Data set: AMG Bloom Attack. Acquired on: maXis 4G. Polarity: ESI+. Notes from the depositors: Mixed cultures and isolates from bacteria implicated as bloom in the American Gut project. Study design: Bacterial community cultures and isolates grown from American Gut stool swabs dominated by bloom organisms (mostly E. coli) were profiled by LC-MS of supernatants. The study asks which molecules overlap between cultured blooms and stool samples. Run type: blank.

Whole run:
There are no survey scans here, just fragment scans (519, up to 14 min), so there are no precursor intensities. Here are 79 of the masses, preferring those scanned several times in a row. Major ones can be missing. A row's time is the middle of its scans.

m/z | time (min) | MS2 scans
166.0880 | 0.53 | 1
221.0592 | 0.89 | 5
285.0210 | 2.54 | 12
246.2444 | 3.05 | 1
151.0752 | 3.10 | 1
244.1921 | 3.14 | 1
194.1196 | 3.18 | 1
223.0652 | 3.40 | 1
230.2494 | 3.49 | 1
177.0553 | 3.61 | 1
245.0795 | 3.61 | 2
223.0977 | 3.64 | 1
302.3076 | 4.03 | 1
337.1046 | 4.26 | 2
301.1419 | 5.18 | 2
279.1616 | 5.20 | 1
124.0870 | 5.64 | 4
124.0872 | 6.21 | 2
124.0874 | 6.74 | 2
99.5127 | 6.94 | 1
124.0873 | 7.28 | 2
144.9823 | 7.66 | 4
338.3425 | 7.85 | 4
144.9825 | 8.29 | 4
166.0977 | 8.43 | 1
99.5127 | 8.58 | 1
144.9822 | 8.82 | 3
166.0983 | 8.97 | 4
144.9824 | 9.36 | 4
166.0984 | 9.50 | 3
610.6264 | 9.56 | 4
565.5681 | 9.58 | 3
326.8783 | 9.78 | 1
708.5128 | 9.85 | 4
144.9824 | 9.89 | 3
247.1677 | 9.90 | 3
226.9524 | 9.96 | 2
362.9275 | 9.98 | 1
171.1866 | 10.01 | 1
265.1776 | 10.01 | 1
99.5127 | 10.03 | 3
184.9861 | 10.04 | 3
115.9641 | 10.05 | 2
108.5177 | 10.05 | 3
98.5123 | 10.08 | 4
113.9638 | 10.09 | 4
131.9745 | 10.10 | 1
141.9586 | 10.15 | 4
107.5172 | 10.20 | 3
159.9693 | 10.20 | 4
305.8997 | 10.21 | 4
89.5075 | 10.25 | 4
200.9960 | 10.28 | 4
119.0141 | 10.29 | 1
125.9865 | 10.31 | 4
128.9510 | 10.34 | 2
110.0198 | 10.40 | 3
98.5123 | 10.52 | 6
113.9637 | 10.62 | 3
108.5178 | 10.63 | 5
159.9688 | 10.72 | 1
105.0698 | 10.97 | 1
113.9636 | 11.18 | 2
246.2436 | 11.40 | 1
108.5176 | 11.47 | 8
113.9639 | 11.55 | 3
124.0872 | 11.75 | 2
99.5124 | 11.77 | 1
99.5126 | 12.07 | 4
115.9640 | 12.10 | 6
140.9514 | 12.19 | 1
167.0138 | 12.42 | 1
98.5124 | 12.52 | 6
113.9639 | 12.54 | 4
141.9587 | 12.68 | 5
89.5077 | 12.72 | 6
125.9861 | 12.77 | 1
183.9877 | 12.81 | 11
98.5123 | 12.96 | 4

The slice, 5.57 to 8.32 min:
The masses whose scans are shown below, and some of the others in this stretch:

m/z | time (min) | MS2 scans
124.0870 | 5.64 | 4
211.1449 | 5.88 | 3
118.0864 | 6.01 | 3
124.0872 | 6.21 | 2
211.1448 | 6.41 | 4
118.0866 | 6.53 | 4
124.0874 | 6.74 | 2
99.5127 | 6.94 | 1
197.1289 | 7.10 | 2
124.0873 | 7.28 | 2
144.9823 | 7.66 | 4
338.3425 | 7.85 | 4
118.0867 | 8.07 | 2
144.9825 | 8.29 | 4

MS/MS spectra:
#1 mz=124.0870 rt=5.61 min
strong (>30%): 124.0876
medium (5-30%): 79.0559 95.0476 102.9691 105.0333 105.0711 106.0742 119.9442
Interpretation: Ion formula probably C6H10N3+.

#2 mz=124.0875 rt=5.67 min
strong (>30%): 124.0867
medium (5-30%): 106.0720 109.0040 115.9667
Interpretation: Composition C6H10N3+; not identified further. A better scan would help confirm this.

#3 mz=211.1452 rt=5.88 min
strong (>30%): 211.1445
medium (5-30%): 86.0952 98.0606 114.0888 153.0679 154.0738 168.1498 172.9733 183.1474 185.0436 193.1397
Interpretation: Tentatively Cyclo(proline-leucine), CC(C)CC1NC(=O)C2CCCN2C1=O or a related isomer (C11H18N2O2, [M+H]+). Confidence 0.56. Likely class: Carboxylic acids and derivatives.
Fragment ions: 86.0952 C5H12N+; 98.0606 C5H8NO+; 183.1474 C10H19N2O+ (loss of CO); 211.1445 C11H19N2O2+ precursor

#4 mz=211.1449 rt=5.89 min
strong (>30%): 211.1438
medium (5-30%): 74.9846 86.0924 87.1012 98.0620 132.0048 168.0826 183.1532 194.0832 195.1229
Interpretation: Composition C11H19N2O2+; not identified further. A better scan would help confirm this.

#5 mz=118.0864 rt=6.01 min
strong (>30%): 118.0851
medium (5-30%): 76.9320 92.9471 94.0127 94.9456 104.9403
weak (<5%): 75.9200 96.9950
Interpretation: Ion formula probably C5H12NO2+.

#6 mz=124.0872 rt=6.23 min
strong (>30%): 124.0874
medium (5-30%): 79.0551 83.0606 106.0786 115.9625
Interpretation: Composition C6H10N3+; not identified further.

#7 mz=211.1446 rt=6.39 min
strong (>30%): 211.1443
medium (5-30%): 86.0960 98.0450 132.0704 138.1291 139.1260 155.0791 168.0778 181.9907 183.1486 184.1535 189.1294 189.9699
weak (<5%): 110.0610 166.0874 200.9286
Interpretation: Ion C11H19N2O2+, likely [M+H]+ of C11H18N2O2; structure open.

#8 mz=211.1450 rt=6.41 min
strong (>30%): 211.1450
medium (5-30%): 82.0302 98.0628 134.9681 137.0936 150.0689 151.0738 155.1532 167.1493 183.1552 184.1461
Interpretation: Composition C11H19N2O2+; not identified further. A better scan would help confirm this.

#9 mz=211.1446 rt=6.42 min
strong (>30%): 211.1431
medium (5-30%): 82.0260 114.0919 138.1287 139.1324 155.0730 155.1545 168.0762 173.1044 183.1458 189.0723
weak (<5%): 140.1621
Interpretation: Tentatively Cyclo(proline-leucine), CC(C)CC1NC(=O)C2CCCN2C1=O or a related isomer (C11H18N2O2, [M+H]+).

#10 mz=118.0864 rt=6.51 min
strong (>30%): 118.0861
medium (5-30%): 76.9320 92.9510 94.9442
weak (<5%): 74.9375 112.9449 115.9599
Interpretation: Ion formula probably C5H12NO2+.

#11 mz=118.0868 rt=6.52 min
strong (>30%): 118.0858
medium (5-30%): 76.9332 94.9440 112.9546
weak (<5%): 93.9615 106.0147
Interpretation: Composition C5H12NO2+; not identified further. A better scan would help confirm this.

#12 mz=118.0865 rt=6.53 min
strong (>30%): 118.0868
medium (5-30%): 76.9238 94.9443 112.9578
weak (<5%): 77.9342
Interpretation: Ion formula probably C5H12NO2+.

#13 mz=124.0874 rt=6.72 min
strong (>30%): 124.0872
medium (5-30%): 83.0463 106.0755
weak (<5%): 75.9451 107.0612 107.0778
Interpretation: Composition C6H10N3+; not identified further. A better scan would help confirm this.

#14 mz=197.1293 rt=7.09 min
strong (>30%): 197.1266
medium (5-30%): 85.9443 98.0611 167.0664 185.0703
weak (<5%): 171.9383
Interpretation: Ion formula probably C10H17N2O2+. A better scan would help confirm this.

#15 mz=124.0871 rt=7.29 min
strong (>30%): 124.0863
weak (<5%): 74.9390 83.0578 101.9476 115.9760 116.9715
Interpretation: Composition C6H10N3+; not identified further. A better scan would help confirm this.

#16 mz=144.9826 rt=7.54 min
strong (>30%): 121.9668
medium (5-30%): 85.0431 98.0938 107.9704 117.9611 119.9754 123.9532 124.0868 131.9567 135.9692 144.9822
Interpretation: Reads as inorganic or metal-containing ion. Confidence 0.80.

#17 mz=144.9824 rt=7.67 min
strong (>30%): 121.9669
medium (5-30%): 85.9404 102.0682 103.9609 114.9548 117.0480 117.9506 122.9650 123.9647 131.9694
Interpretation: Reads as inorganic or metal-containing ion. Confidence 0.80.

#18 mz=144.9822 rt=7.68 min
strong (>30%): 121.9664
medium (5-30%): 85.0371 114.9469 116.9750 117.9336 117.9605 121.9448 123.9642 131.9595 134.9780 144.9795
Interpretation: Ion formula probably C5H2N2NaS+. A better scan would help confirm this. Much of the strong signal is not assigned to this ion.

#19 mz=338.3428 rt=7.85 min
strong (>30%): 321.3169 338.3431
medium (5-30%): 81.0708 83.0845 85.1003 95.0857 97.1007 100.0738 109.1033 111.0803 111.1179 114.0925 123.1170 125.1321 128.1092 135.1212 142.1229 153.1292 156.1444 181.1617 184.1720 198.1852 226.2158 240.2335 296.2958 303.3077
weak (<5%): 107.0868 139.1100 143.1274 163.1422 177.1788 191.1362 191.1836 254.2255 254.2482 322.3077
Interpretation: A weak lead: FA 22:1 amide, C22H43NO, [M+H]+. Confidence 0.68.
Fragment ions: 81.0708 C6H9+; 83.0845 C6H11+; 85.1003 C6H13+; 95.0857 C7H11+; 97.1007 C7H13+; 100.0738 C5H10NO+; 107.0868 C8H11+; 111.0803 C7H11O+; 111.1179 C8H15+; 114.0925 C6H12NO+; 123.1170 C9H15+; 125.1321 C9H17+; 139.1100 C9H15O+; 142.1229 C8H16NO+; 198.1852 C12H24NO+; 226.2158 C14H28NO+; 240.2335 C15H30NO+ (loss of C7H14); 254.2482 C16H32NO+ (loss of C6H12); 296.2958 C19H38NO+ (loss of C3H6); 321.3169 C22H41O+ (loss of NH3); 322.3077 C21H40NO+ (loss of CH4); 338.3431 C22H44NO+ precursor

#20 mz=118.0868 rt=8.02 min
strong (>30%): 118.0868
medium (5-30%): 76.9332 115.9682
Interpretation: Ion formula probably C5H12NO2+.

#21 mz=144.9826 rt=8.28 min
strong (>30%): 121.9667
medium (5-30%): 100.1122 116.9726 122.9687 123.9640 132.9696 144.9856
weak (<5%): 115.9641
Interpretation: Ion formula probably C5H2N2NaS+. A better scan would help confirm this. Much of the strong signal is not assigned to this ion.

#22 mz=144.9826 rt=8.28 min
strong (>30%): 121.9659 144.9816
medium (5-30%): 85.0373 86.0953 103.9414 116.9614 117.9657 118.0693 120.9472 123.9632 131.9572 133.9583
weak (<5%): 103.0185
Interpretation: Reads as inorganic or metal-containing ion. Confidence 0.80.

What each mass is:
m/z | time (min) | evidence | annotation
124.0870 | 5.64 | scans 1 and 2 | tentatively C6H10N3+
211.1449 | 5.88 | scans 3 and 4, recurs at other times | tentatively Cyclo(proline-leucine) or an isomer, C11H18N2O2 [M+H]+ (perhaps background, or a peak's tail)
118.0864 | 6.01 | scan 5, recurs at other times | tentatively C5H12NO2+ (perhaps background, or a peak's tail)
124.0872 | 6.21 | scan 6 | probably C6H10N3+
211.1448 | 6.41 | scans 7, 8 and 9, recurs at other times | tentatively Cyclo(proline-leucine) or an isomer, C11H18N2O2 [M+H]+ (perhaps background, or a peak's tail)
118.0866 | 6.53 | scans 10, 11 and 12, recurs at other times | tentatively C5H12NO2+ (perhaps background, or a peak's tail)
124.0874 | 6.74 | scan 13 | probably C6H10N3+
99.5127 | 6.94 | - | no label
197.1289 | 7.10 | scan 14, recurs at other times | tentatively C10H17N2O2+ (perhaps background, or a peak's tail)
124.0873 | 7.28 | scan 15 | probably C6H10N3+
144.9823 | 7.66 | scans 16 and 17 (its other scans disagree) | probably an inorganic or metal-containing ion
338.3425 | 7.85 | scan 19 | tentatively FA 22:1 amide, C22H43NO [M+H]+, usually a lab contaminant
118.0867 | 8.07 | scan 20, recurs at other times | tentatively C5H12NO2+ (perhaps background, or a peak's tail)
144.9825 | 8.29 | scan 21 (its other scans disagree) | tentatively C5H2N2NaS+ (the spectrum may be mixed)